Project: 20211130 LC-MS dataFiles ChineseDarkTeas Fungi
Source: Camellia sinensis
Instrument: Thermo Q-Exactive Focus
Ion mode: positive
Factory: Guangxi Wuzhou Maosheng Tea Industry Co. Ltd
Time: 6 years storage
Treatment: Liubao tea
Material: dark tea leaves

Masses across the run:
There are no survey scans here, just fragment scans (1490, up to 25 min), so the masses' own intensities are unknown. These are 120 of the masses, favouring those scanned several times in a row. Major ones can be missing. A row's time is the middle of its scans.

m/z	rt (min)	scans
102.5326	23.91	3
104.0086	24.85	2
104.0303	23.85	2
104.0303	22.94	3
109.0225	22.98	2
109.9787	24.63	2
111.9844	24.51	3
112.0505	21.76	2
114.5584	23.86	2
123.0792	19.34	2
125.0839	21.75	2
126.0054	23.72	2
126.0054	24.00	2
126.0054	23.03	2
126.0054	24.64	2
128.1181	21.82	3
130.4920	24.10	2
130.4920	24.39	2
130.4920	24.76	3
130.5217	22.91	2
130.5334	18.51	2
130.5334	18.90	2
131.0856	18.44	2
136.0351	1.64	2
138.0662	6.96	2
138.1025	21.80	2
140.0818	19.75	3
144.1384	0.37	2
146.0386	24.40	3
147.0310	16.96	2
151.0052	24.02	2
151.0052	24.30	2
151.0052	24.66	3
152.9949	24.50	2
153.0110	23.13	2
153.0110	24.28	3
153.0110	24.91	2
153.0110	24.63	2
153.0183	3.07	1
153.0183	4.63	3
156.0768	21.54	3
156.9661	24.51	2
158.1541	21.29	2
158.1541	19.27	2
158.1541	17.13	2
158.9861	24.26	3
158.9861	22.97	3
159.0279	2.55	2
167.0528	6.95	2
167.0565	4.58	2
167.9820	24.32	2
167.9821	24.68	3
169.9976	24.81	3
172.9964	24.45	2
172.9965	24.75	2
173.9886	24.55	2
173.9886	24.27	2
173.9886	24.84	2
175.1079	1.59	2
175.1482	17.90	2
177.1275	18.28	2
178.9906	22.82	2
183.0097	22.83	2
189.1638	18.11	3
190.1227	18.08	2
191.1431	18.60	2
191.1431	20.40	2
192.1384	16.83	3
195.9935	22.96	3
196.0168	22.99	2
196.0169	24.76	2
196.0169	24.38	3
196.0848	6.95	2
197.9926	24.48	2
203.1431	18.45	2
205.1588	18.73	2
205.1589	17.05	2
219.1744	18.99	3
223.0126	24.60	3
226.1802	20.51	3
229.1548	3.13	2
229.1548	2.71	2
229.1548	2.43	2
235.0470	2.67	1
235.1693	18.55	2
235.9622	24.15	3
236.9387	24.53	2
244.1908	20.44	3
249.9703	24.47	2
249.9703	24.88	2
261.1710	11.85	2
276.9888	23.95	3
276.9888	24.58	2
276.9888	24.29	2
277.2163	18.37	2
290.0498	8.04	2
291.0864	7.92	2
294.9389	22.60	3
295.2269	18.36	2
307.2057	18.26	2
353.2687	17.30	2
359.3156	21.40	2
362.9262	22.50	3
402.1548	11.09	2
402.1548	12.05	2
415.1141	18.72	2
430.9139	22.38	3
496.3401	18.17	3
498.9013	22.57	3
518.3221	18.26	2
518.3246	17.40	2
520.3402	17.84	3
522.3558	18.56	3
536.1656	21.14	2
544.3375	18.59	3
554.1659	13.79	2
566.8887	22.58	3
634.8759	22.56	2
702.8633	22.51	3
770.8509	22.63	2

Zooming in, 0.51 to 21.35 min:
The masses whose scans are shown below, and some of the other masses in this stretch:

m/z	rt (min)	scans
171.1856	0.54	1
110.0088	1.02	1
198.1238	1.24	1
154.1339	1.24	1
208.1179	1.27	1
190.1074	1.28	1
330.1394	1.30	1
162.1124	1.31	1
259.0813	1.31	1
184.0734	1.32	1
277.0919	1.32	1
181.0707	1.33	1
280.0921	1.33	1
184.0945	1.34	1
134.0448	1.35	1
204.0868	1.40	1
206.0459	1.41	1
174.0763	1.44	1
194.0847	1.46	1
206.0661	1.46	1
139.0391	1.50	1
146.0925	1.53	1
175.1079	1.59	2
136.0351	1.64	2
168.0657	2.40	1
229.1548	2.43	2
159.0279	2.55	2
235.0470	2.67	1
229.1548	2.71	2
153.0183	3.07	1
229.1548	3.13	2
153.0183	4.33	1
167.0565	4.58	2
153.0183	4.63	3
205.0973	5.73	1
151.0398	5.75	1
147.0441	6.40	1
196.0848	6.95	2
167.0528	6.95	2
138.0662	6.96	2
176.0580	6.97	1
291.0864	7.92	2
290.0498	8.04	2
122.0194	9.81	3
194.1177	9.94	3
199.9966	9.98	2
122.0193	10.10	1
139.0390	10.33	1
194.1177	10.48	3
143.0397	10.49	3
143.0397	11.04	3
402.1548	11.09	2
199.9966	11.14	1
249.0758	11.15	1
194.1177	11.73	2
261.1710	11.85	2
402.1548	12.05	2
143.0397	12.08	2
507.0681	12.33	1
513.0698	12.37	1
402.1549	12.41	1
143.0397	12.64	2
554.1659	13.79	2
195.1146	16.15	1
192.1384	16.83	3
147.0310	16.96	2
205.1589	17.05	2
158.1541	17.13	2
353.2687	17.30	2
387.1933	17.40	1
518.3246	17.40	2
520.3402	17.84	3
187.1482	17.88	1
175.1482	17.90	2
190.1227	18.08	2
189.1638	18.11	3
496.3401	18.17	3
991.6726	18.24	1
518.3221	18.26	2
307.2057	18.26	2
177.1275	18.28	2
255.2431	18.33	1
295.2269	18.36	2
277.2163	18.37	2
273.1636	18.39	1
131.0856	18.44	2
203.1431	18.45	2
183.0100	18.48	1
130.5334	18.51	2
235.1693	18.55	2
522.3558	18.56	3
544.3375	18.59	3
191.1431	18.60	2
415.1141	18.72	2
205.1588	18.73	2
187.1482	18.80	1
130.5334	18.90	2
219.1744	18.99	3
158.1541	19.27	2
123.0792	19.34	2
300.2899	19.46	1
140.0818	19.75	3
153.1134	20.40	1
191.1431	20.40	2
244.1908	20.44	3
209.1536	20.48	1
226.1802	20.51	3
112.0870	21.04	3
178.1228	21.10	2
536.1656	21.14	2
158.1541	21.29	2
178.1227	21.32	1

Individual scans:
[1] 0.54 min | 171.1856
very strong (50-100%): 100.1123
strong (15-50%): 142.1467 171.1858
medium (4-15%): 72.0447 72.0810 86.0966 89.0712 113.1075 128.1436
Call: C10H23N2+; most likely C10H22N2 as [M+H]+. No structure assigned. (p = 0.88).
Candidates for C10H22N2 [M+H]+, with the chance of each:
- N,N,N',N'-tetraethylethene-1,2-diamine, CCN(C=CN(CC)CC)CC (17%)
- something else (83%)
Peaks:
- 171.1858: precursor
- 128.1436: C8H18N+ (loss of C2H5N)
- 113.1075: C6H13N2+ (loss of C4H10)
- 100.1123: C6H14N+ (loss of C4H9N)
- 86.0966: C5H12N+ (loss of C5H11N)
- 72.0810: C4H10N+ (loss of C6H13N)

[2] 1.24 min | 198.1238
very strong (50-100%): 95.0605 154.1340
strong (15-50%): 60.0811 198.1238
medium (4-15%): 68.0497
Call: Ion formula C9H16N3O2+; adduct and structure open. (p = 1.00).
Peaks:
- 198.1238: precursor
- 154.1340: C8H16N3+ (loss of CO2)
- 95.0605: C5H7N2+ (loss of C4H9NO2)
- 68.0497: C4H6N+ (loss of C5H10N2O2)
- 60.0811: C3H10N+ (loss of C6H6N2O2)

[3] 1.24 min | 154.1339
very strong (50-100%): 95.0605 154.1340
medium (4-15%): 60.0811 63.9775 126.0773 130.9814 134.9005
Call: Ion formula C8H16N3+; adduct and structure open. Possibly formed in the source. (p = 1.00).
Peaks:
- 154.1340: precursor
- 95.0605: C5H7N2+ (loss of C3H9N)
- 60.0811: C3H10N+ (loss of C5H6N2)

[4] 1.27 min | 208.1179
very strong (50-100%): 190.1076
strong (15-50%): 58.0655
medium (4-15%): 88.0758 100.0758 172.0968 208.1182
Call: C8H18NO5+; most likely C8H17NO5 as [M+H]+. No structure assigned. (p = 1.00).
Peaks:
- 208.1182: precursor
- 190.1076: C8H16NO4+ (loss of H2O)
- 172.0968: C8H14NO3+ (loss of 2 H2O)
- 100.0758: C5H10NO+ (loss of C3H8O4)
- 88.0758: C4H10NO+ (loss of C4H8O4)
- 58.0655: C3H8N+ (loss of C5H10O5)

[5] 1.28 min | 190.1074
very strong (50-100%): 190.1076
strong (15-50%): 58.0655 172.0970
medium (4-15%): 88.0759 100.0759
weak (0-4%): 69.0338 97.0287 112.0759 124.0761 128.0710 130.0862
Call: Appears at about the same time as scan 4, and the two masses fit one molecule, C8H17NO5, as [M+H]+ there and [M+H-H2O]+ here. The ion is then C8H16NO4+.
Peaks:
- 190.1076: precursor
- 172.0970: C8H14NO3+ (loss of H2O)
- 130.0862: C6H12NO2+ (loss of C2H4O2)
- 128.0710: C6H10NO2+ (loss of C2H6O2)
- 124.0761: C7H10NO+
- 112.0759: C6H10NO+ (loss of C2H6O3)
- 100.0759: C5H10NO+ (loss of C3H6O3)
- 97.0287: C5H5O2+
- 88.0759: C4H10NO+ (loss of C4H6O3)
- 69.0338: C4H5O+ (loss of C4H11NO3)
- 58.0655: C3H8N+ (loss of C5H8O4)

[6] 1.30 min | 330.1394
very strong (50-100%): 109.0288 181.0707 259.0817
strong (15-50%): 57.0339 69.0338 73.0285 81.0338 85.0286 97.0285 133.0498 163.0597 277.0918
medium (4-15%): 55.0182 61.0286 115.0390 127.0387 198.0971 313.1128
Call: C11H24NO10+; most likely C11H20O10 as [M+NH4]+. No structure assigned. (p = 0.99).
Peaks:
- 313.1128: C11H21O10+ (loss of NH3)
- 277.0918: C11H17O8+ (loss of 2 H2O + NH3)
- 259.0817: C11H15O7+
- 198.0971: C6H16NO6+ (loss of C5H8O4)
- 181.0707: C6H13O6+ (loss of C5H11NO4)
- 163.0597: C6H11O5+ (loss of C5H13NO5)
- 133.0498: C5H9O4+ (loss of C6H15NO6)
- 127.0387: C6H7O3+
- 115.0390: C5H7O3+
- 109.0288: C6H5O2+
- 97.0285: C5H5O2+
- 85.0286: C4H5O2+
- 81.0338: C5H5O+
- 73.0285: C3H5O2+
- 69.0338: C4H5O+
- 61.0286: C2H5O2+
- 57.0339: C3H5O+
- 55.0182: C3H3O+

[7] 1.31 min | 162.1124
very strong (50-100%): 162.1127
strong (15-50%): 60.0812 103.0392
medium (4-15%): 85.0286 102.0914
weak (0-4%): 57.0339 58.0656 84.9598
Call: Ion formula C7H16NO3+; adduct and structure open. (p = 1.00).
Peaks:
- 162.1127: precursor
- 103.0392: C4H7O3+ (loss of C3H9N)
- 102.0914: C5H12NO+ (loss of C2H4O2)
- 85.0286: C4H5O2+
- 60.0812: C3H10N+ (loss of C4H6O3)
- 58.0656: C3H8N+ (loss of C4H8O3)
- 57.0339: C3H5O+ (loss of C4H11NO2)

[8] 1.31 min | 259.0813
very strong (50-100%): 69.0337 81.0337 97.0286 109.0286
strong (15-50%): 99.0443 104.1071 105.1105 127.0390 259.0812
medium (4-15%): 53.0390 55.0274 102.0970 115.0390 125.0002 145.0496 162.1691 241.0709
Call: Ion formula C11H15O7+; adduct and structure open. (p = 0.98).
Peaks:
- 259.0812: precursor
- 241.0709: C11H13O6+ (loss of H2O)
- 145.0496: C6H9O4+ (loss of C5H6O3)
- 127.0390: C6H7O3+ (loss of C5H8O4)
- 115.0390: C5H7O3+ (loss of C6H8O4)
- 109.0286: C6H5O2+ (loss of C5H10O5)
- 99.0443: C5H7O2+ (loss of C6H8O5)
- 97.0286: C5H5O2+ (loss of C6H10O5)
- 81.0337: C5H5O+ (loss of C6H10O6)
- 69.0337: C4H5O+ (loss of C7H10O6)
- 53.0390: C4H5+

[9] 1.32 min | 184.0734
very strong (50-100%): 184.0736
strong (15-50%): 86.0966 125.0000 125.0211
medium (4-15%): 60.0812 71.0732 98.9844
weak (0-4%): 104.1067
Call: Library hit: Phosphocholine; C5H15NO4P; [M]+; C[N+](C)(C)CCOP(=O)(O)O.
Peaks:
- 184.0736: precursor
- 125.0000: C2H6O4P+ (loss of C3H9N)
- 104.1067: C5H14NO+ choline
- 98.9844: H4O4P+ (loss of C5H11N)
- 86.0966: C5H12N+ (loss of H3PO4)
- 60.0812: C3H10N+ protonated trimethylamine

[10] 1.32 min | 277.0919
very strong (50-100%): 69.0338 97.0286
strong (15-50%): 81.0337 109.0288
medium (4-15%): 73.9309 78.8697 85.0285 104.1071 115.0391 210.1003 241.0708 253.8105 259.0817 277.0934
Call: Elutes with scan 6, and together they fit one molecule, C11H20O10, as [M+NH4]+ there and [M+H-2H2O]+ here. So this ion is probably C11H17O8+.
Peaks:
- 277.0934: precursor
- 259.0817: C11H15O7+ (loss of H2O)
- 241.0708: C11H13O6+ (loss of 2 H2O)
- 115.0391: C5H7O3+ (loss of C6H10O5)
- 109.0288: C6H5O2+ (loss of C5H12O6)
- 97.0286: C5H5O2+ (loss of C6H12O6)
- 85.0285: C4H5O2+ (loss of C7H12O6)
- 81.0337: C5H5O+ (loss of C6H12O7)
- 69.0338: C4H5O+

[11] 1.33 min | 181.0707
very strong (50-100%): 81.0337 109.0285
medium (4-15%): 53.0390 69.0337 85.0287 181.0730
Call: Ion formula C6H13O6+; adduct and structure open. (p = 1.00).
Peaks:
- 181.0730: precursor
- 109.0285: C6H5O2+
- 85.0287: C4H5O2+
- 81.0337: C5H5O+
- 69.0337: C4H5O+
- 53.0390: C4H5+

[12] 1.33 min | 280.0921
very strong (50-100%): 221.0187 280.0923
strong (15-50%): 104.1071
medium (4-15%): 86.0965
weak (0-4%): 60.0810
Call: Putatively Glycero-3-phosphocholine (C8H20NO6P, [M+Na]+): C[N+](C)(C)CCOP(=O)([O-])OCC(O)CO.
Peaks:
- 280.0923: precursor
- 221.0187: C5H11NaO6P+ (piece *CCOP(=O)([O-])OCC(O)CO)
- 104.1071: C5H14NO+ choline
- 86.0965: C5H12N+ (loss of C3H8NaO6P)
- 60.0810: C3H10N+ protonated trimethylamine

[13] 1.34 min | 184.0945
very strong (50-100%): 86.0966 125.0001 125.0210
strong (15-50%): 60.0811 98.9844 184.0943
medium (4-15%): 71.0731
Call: Tentatively Carnitine, C[N+](C)(C)CC(O)CC(=O)O (C7H15NO3, [M+Na]+). This scan alone may not settle the call. (p = 0.67).
Candidates for C7H16NO3 [M+Na]+, with the chance of each:
- Carnitine, C[N+](C)(C)CC(O)CC(=O)O (67%)
- something else (33%)
Peaks:
- 184.0943: precursor
- 125.0210: C4H6NaO3+ (loss of C3H9N)
- 86.0966: C5H12N+ (loss of C2H3NaO3)
- 60.0811: C3H10N+ (loss of C4H5NaO3)

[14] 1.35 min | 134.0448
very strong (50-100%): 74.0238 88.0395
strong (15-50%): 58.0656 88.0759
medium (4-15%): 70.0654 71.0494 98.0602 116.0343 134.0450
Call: Formula C4H7NO4, ion [M+H]+. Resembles Aspartic acid (NC(CC(=O)O)C(=O)O) but not peak for peak; possibly an isomer.
Peaks:
- 134.0450: precursor
- 116.0343: C4H6NO3+ (loss of H2O)
- 88.0395: C3H6NO2+ (loss of CH2O2)
- 74.0238: C2H4NO2+ (loss of C2H4O2)

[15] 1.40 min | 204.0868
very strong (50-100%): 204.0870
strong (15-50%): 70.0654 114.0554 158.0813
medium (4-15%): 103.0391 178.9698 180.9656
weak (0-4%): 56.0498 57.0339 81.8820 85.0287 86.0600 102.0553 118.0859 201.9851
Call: Ion formula C8H14NO5+; adduct and structure open. (p = 1.00).
Peaks:
- 204.0870: precursor
- 158.0813: C7H12NO3+ (loss of CH2O2)
- 118.0859: C5H12NO2+ (loss of C3H2O3)
- 114.0554: C5H8NO2+ (loss of C3H6O3)
- 103.0391: C4H7O3+ (loss of C4H7NO2)
- 102.0553: C4H8NO2+ (loss of C4H6O3)
- 86.0600: C4H8NO+ (loss of C4H6O4)
- 85.0287: C4H5O2+ (loss of C4H9NO3)
- 70.0654: C4H8N+ (loss of C4H6O5)
- 57.0339: C3H5O+ (loss of C5H9NO4)
- 56.0498: C3H6N+ (loss of C5H8O5)

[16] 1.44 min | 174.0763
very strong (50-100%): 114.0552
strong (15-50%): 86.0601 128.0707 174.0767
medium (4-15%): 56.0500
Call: C7H12NO4+; most likely C7H11NO4 as [M+H]+. No structure assigned. (p = 0.95).
Candidates for C7H11NO4 [M+H]+, with the chance of each:
- O=C(O)CCN1CCC1C(=O)O (in silico) (17%)
- 5-carboxymethylproline, O=C(O)CC1CCC(C(=O)O)N1 (4%)
- something else (79%)
Peaks:
- 174.0767: precursor
- 128.0707: C6H10NO2+ (loss of CH2O2)
- 114.0552: C5H8NO2+ (loss of C2H4O2)
- 86.0601: C4H8NO+ (loss of C3H4O3)
- 56.0500: C3H6N+ (loss of C4H6O4)

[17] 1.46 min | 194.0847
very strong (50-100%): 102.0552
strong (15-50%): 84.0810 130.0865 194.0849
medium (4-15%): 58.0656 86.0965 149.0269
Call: Ion formula C7H16NO3S+; adduct and structure open. (p = 1.00). Likely class: Carboxylic acids and derivatives.
Peaks:
- 194.0849: precursor
- 149.0269: C5H9O3S+ (loss of C2H7N)
- 130.0865: C6H12NO2+ (loss of CH4OS)
- 102.0552: C4H8NO2+ (loss of C3H8OS)
- 86.0965: C5H12N+ (loss of C2H4O3S)
- 84.0810: C5H10N+ (loss of C2H6O3S)
- 58.0656: C3H8N+ (loss of C4H8O3S)

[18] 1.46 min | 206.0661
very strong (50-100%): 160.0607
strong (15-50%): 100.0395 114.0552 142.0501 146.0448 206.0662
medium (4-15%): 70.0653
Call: C7H12NO6+; most likely C7H11NO6 as [M+H]+. No structure assigned. (p = 1.00).
Peaks:
- 206.0662: precursor
- 160.0607: C6H10NO4+ (loss of CH2O2)
- 146.0448: C5H8NO4+ (loss of C2H4O2)
- 142.0501: C6H8NO3+ (loss of CH2O2 + H2O)
- 114.0552: C5H8NO2+ (loss of C2H4O4)
- 100.0395: C4H6NO2+ (loss of C3H6O4)
- 70.0653: C4H8N+ (loss of C3H4O6)

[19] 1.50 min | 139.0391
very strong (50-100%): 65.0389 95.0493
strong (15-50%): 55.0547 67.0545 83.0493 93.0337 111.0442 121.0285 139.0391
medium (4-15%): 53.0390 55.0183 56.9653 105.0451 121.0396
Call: Ion formula C7H7O3+; adduct and structure open. Possibly formed in the source. (p = 1.00).
Peaks:
- 139.0391: precursor
- 121.0285: C7H5O2+ (loss of H2O)
- 111.0442: C6H7O2+ (loss of CO)
- 95.0493: C6H7O+ (loss of CO2)
- 93.0337: C6H5O+ (loss of CH2O2)
- 83.0493: C5H7O+ (loss of C2O2)
- 67.0545: C5H7+ (loss of C2O3)
- 65.0389: C5H5+ (loss of C2H2O3)
- 55.0547: C4H7+ (loss of C3O3)
- 55.0183: C3H3O+ (loss of C4H4O2)
- 53.0390: C4H5+ (loss of C3H2O3)

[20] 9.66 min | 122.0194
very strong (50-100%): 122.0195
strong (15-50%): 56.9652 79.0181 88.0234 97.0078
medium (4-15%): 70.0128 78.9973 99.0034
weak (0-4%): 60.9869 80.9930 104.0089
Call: Precursor loses H2O to 104.0089.

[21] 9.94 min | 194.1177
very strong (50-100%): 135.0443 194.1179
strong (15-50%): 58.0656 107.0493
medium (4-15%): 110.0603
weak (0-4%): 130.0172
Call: C11H16NO2+; most likely C11H16NO2 as [M]+. No structure assigned. (p = 0.87).
Candidates for C11H16NO2 [M]+, with the chance of each:
- (4-carboxyphenyl)methyl-trimethylazanium, C[N+](C)(C)Cc1ccc(C(=O)O)cc1 (52%)
- (3-carboxyphenyl)methyl-trimethylazanium, C[N+](C)(C)Cc1cccc(C(=O)O)c1 (6%)
- something else (42%)
Peaks:
- 194.1179: precursor
- 135.0443: C8H7O2+ (loss of C3H9N)
- 110.0603: C6H8NO+ (loss of C5H8O)
- 107.0493: C7H7O+ (loss of C4H9NO)
- 58.0656: C3H8N+ (loss of C8H8O2)

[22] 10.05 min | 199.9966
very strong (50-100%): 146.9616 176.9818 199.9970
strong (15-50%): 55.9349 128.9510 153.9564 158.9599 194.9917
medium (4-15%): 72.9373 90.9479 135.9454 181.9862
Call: Likely inorganic or metal-containing ion. (p = 0.80)

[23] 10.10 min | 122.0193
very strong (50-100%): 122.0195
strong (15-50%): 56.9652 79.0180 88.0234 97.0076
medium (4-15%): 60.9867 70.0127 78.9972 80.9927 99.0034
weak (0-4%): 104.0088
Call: Precursor loses H2O to 104.0088.

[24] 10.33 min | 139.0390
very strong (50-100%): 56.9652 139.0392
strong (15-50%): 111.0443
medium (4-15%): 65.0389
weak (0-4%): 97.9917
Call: C7H7O3+; most likely C7H6O3 as [M+H]+. No structure assigned.

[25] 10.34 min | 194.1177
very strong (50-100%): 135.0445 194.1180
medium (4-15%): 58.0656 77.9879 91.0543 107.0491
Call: C11H16NO2+; most likely C11H16NO2 as [M]+. No structure assigned. (p = 0.87).
Candidates for C11H16NO2 [M]+, with the chance of each:
- (4-carboxyphenyl)methyl-trimethylazanium, C[N+](C)(C)Cc1ccc(C(=O)O)cc1 (52%)
- (3-carboxyphenyl)methyl-trimethylazanium, C[N+](C)(C)Cc1cccc(C(=O)O)c1 (6%)
- something else (42%)
Peaks:
- 194.1180: precursor
- 135.0445: C8H7O2+ (loss of C3H9N)
- 107.0491: C7H7O+ (loss of C4H9NO)
- 91.0543: C7H7+ (loss of C4H9NO2)
- 58.0656: C3H8N+ (loss of C8H8O2)

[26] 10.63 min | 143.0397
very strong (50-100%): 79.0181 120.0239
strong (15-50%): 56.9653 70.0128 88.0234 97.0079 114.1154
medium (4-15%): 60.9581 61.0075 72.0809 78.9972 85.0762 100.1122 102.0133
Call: No annotation.

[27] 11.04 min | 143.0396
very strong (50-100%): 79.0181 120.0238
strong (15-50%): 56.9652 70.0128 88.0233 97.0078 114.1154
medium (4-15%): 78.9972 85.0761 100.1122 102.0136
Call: No confident match or formula.

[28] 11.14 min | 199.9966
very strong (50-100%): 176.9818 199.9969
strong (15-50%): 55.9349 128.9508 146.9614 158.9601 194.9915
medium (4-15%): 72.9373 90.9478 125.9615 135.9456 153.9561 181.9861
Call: Likely inorganic or metal-containing ion. (p = 0.80)

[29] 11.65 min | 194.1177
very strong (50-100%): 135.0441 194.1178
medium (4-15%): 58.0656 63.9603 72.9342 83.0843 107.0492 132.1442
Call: C11H16NO2+; most likely C11H16NO2 as [M]+. No structure assigned. (p = 0.86).
Candidates for C11H16NO2 [M]+, with the chance of each:
- (4-carboxyphenyl)methyl-trimethylazanium, C[N+](C)(C)Cc1ccc(C(=O)O)cc1 (52%)
- (3-carboxyphenyl)methyl-trimethylazanium, C[N+](C)(C)Cc1cccc(C(=O)O)c1 (6%)
- something else (42%)
Peaks:
- 194.1178: precursor
- 135.0441: C8H7O2+ (loss of C3H9N)
- 107.0492: C7H7O+ (loss of C4H9NO)
- 58.0656: C3H8N+ (loss of C8H8O2)

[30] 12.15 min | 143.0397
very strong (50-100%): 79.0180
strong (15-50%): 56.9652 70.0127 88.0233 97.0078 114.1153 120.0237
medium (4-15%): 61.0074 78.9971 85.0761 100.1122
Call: No confident match or formula.

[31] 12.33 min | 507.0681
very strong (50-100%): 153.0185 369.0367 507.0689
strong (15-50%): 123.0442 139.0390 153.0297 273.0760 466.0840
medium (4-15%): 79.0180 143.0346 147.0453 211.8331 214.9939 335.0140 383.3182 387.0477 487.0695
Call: By mass alone: 153.0297 C6H5N2O3+, 143.0346 C6H7O4+, 139.0390 C7H7O3+, 123.0442 C7H7O2+, 79.0180 C5H3O+.

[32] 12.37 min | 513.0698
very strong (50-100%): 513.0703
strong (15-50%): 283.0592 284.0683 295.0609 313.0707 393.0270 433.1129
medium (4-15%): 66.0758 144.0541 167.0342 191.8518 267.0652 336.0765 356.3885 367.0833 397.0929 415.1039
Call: C21H21O13S+; most likely C21H20O13S as [M+H]+. No structure assigned. (p = 0.77).
Candidates for C21H20O13S [M+H]+, with the chance of each:
- O=c1cc(-c2cccc(O)c2)oc2c(C3OC(CO)C(O)C(O)C3OS(=O)(=O)O)c(O)cc(O)c12 (29%)
- O=c1cc(-c2cccc(O)c2)oc2cc(O)c(C3OC(CO)C(O)C(O)C3OS(=O)(=O)O)c(O)c12 (21%)
- O=c1cc(-c2ccc(O)cc2)oc2c(C3OC(CO)C(O)C(O)C3OS(=O)(=O)O)c(O)cc(O)c12 (7%)
- something else (43%)
Peaks:
- 513.0703: precursor
- 433.1129: C21H21O10+ (loss of SO3)
- 415.1039: C21H19O9+ (loss of H2O4S)
- 313.0707: C17H13O6+ (loss of C4H8O7S)
- 295.0609: C17H11O5+
- 284.0683: C16H12O5+•
- 267.0652: C16H11O4+
- 167.0342: C8H7O4+

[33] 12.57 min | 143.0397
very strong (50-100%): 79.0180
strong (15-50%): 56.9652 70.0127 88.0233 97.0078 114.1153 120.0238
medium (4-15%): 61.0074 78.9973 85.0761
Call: Unknown.

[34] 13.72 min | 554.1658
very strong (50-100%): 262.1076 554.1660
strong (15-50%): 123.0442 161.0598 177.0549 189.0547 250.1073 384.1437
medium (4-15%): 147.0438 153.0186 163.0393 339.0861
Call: Tentatively Purines I-IV gallate, CCN1C(=O)CCC1c1c(O)cc(O)c2c1OC(c1ccc(O)c(O)c1)C(OC(=O)c1cc(O)c(O)c(O)c1)C2 (C28H27NO11, [M+H]+). (p = 0.59). Likely class: Flavonoids.
Candidates for C28H27NO11 [M+H]+, with the chance of each:
- Purines I-IV gallate, CCN1C(=O)CCC1c1c(O)cc(O)c2c1OC(c1ccc(O)c(O)c1)C(OC(=O)c1cc(O)c(O)c(O)c1)C2 (59%)
- something else (41%)
Peaks:
- 554.1660: precursor
- 384.1437: C21H22NO6+ (loss of C7H6O5)
- 339.0861: C19H15O6+
- 262.1076: C14H16NO4+
- 250.1073: C13H16NO4+
- 189.0547: C11H9O3+
- 177.0549: C10H9O3+
- 163.0393: C9H7O3+
- 161.0598: C10H9O2+
- 153.0186: C7H5O4+
- 147.0438: C9H7O2+
- 123.0442: C7H7O2+

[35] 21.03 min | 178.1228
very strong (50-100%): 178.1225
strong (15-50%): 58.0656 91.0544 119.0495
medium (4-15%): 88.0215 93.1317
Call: C11H16NO+; most likely C11H15NO as [M+H]+. No structure assigned. (p = 0.94).
Peaks:
- 178.1225: precursor
- 119.0495: C8H7O+ (loss of C3H9N)
- 91.0544: C7H7+ (loss of C4H9NO)
- 58.0656: C3H8N+ (loss of C8H8O)

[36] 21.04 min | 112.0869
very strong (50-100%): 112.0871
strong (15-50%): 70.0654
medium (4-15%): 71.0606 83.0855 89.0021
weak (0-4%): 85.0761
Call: Ion formula C5H10N3+; adduct and structure open. (p = 1.00).
Peaks:
- 112.0871: precursor
- 85.0761: C4H9N2+ (loss of HCN)
- 71.0606: C3H7N2+ (loss of C2H3N)
- 70.0654: C4H8N+ (loss of CH2N2)

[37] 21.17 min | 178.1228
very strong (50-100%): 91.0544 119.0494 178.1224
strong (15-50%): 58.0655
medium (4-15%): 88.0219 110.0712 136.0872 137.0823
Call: Ion formula C11H16NO+; adduct and structure open. (p = 1.00).
Candidates for C11H16NO [M]+, with the chance of each:
- trimethyl(phenacyl)azanium, C[N+](C)(C)CC(=O)c1ccccc1 (45%)
- (4-formylphenyl)methyl-trimethylazanium, C[N+](C)(C)Cc1ccc(C=O)cc1 (7%)
- trimethyl-(2-oxo-1-phenylethyl)azanium, C[N+](C)(C)C(C=O)c1ccccc1 (4%)
- something else (44%)
Peaks:
- 178.1224: precursor
- 119.0494: C8H7O+ (loss of C3H9N)
- 91.0544: C7H7+ (loss of C4H9NO)
- 58.0655: C3H8N+ (loss of C8H8O)

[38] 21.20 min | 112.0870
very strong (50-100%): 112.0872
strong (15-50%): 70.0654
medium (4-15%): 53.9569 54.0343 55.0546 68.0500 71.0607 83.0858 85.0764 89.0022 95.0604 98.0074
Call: C5H10N3+; most likely C5H9N3 as [M+H]+. No structure assigned. (p = 0.94).
Candidates for C5H9N3 [M+H]+, with the chance of each:
- 4,5-dimethyl-1H-imidazol-2-amine, Cc1nc(N)[nH]c1C (28%)
- 3,5-dimethyl-4H-imidazol-2-imine, CC1=NC(=N)N(C)C1 (5%)
- 4-methyl-1,4-dihydropyrimidin-2-amine, CC1C=CNC(N)=N1 (4%)
- something else (63%)
Peaks:
- 112.0872: precursor
- 95.0604: C5H7N2+ (loss of NH3)
- 85.0764: C4H9N2+ (loss of HCN)
- 71.0607: C3H7N2+ (loss of C2H3N)
- 70.0654: C4H8N+ (loss of CH2N2)
- 68.0500: C4H6N+ (loss of CH4N2)
- 55.0546: C4H7+ (loss of CH3N3)
- 54.0343: C3H4N+ (loss of C2H6N2)

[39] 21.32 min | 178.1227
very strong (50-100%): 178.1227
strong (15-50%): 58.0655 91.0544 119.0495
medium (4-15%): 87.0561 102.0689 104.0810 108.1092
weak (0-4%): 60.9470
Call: Ion formula C11H16NO+; adduct and structure open. (p = 1.00).
Candidates for C11H16NO [M]+, with the chance of each:
- (3-formylphenyl)methyl-trimethylazanium, C[N+](C)(C)Cc1cccc(C=O)c1 (34%)
- (2-formylphenyl)methyl-trimethylazanium, C[N+](C)(C)Cc1ccccc1C=O (27%)
- trimethyl(phenacyl)azanium, C[N+](C)(C)CC(=O)c1ccccc1 (16%)
- (4-formylphenyl)methyl-trimethylazanium, C[N+](C)(C)Cc1ccc(C=O)cc1 (4%)
- something else (19%)
Peaks:
- 178.1227: precursor
- 119.0495: C8H7O+ (loss of C3H9N)
- 91.0544: C7H7+ (loss of C4H9NO)
- 58.0655: C3H8N+ (loss of C8H8O)

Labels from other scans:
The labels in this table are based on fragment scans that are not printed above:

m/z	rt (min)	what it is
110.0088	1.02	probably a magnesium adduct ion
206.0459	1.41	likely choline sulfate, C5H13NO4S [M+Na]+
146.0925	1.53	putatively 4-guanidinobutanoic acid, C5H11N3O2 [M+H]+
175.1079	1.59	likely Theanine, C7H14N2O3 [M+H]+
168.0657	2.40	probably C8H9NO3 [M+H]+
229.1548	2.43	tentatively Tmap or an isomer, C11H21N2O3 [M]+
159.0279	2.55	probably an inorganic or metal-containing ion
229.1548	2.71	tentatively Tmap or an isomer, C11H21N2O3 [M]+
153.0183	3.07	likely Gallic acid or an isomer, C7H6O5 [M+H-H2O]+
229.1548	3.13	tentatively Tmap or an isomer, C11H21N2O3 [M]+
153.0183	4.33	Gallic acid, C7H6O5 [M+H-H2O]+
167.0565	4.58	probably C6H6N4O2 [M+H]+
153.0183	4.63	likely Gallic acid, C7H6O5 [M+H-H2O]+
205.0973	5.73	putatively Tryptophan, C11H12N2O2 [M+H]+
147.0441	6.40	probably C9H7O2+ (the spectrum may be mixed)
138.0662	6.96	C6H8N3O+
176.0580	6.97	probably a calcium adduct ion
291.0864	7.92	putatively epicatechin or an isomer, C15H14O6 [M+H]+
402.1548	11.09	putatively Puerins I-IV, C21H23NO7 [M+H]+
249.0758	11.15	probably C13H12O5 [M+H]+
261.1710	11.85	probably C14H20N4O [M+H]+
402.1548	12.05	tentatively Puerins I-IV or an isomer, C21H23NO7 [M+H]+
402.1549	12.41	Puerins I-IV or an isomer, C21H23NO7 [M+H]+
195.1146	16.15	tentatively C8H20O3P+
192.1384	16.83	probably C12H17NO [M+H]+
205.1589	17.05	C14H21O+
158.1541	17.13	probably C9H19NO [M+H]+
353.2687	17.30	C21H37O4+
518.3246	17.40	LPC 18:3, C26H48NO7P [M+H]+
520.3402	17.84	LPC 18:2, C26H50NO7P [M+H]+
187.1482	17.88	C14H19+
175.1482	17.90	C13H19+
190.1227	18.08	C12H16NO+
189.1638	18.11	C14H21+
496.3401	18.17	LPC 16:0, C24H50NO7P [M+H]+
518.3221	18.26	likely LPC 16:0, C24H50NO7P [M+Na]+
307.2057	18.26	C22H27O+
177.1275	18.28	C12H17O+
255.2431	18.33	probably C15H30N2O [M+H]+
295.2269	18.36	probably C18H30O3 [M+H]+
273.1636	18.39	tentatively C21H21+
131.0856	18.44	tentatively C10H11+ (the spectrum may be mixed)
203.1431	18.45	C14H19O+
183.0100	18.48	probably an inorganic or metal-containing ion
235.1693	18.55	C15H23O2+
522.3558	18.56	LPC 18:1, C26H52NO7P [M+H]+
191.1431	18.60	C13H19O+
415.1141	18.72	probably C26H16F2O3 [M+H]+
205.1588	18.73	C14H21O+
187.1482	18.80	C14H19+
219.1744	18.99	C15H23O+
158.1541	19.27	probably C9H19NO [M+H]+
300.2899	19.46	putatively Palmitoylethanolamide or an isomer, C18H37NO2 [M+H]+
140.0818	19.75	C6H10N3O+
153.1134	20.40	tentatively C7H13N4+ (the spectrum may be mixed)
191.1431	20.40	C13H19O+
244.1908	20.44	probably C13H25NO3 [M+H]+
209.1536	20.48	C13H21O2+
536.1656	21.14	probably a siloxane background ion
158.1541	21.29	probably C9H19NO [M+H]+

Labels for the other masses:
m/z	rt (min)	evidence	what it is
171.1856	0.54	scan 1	probably C10H22N2 [M+H]+
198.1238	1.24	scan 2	C9H16N3O2+
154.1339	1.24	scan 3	C8H16N3+
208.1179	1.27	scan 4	probably C8H17NO5 [M+H]+
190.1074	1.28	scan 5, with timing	probably [M+H-H2O]+ of the molecule that gives 208.1179 (C8H17NO5)
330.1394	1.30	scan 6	probably C11H20O10 [M+NH4]+
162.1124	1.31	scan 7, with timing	probably [M+H]+ of the molecule that gives 184.0945 (tentatively Carnitine)
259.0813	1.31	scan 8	C11H15O7+
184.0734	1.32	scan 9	putatively Phosphocholine, C5H15NO4P [M]+
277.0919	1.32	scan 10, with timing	probably [M+H-2H2O]+ of the molecule that gives 330.1394 (C11H20O10)
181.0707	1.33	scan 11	C6H13O6+
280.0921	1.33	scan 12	putatively Glycero-3-phosphocholine, C8H20NO6P [M+Na]+
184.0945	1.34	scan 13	tentatively Carnitine, C7H15NO3 [M+Na]+
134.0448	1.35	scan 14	tentatively Aspartic acid or an isomer, C4H7NO4 [M+H]+
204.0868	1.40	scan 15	C8H14NO5+
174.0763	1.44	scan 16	probably C7H11NO4 [M+H]+
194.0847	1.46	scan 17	C7H16NO3S+
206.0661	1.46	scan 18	probably C7H11NO6 [M+H]+
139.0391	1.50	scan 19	C7H7O3+
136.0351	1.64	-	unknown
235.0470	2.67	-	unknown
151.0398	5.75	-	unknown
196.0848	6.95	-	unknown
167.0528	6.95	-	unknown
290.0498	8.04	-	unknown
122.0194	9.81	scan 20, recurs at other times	unknown (perhaps background, or a peak's tail)
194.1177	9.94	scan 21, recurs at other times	probably C11H16NO2 [M]+ (perhaps background, or a peak's tail)
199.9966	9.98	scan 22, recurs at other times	probably an inorganic or metal-containing ion (perhaps background, or a peak's tail)
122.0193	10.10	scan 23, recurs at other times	unknown (perhaps background, or a peak's tail)
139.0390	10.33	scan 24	probably C7H6O3 [M+H]+
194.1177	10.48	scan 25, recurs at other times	probably C11H16NO2 [M]+ (perhaps background, or a peak's tail)
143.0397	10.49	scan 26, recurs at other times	unknown (perhaps background, or a peak's tail)
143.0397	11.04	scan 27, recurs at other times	unknown (perhaps background, or a peak's tail)
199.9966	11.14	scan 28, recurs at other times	probably an inorganic or metal-containing ion (perhaps background, or a peak's tail)
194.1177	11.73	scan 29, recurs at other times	probably C11H16NO2 [M]+ (perhaps background, or a peak's tail)
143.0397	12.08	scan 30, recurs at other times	unknown (perhaps background, or a peak's tail)
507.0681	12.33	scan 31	unknown
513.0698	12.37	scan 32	probably C21H20O13S [M+H]+
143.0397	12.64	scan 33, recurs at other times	unknown (perhaps background, or a peak's tail)
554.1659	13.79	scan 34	tentatively Purines I-IV gallate, C28H27NO11 [M+H]+
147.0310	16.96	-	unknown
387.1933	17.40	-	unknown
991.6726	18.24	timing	probably [2M+H]+ of the molecule that gives 496.3401 (LPC 16:0)
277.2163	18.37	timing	probably [M+H-H2O]+ of the molecule that gives 295.2269 (C18H30O3)
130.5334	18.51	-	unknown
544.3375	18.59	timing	probably [M+Na]+ of the molecule that gives 522.3558 (LPC 18:1)
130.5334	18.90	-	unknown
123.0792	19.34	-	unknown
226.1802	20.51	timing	probably [M+H-H2O]+ of the molecule that gives 244.1908 (C13H25NO3)
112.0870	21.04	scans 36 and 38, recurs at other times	probably C5H9N3 [M+H]+ (perhaps background, or a peak's tail)
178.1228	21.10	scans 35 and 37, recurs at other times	probably C11H15NO [M+H]+ (perhaps background, or a peak's tail)
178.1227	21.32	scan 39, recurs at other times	C11H16NO+ (perhaps background, or a peak's tail)

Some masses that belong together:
- At 1.27 min, 2 masses probably come from one molecule, C8H17NO5: 208.1179 [M+H]+ and 190.1074 [M+H-H2O]+.
- At 1.30 min, 2 masses probably come from one molecule, C11H20O10: 330.1394 [M+NH4]+ and 277.0919 [M+H-2H2O]+.
- At 1.34 min, 2 masses probably come from one molecule, tentatively Carnitine (C7H15NO3): 184.0945 [M+Na]+ and 162.1124 [M+H]+.
- At 18.17 min, 2 masses probably come from one molecule, LPC 16:0 (C24H50NO7P): 496.3401 [M+H]+ and 991.6726 [2M+H]+.
- At 18.36 min, 2 masses probably come from one molecule, C18H30O3: 295.2269 [M+H]+ and 277.2163 [M+H-H2O]+.
- At 18.56 min, 2 masses probably come from one molecule, LPC 18:1 (C26H52NO7P): 522.3558 [M+H]+ and 544.3375 [M+Na]+.
- At 20.44 min, 2 masses probably come from one molecule, C13H25NO3: 244.1908 [M+H]+ and 226.1802 [M+H-H2O]+.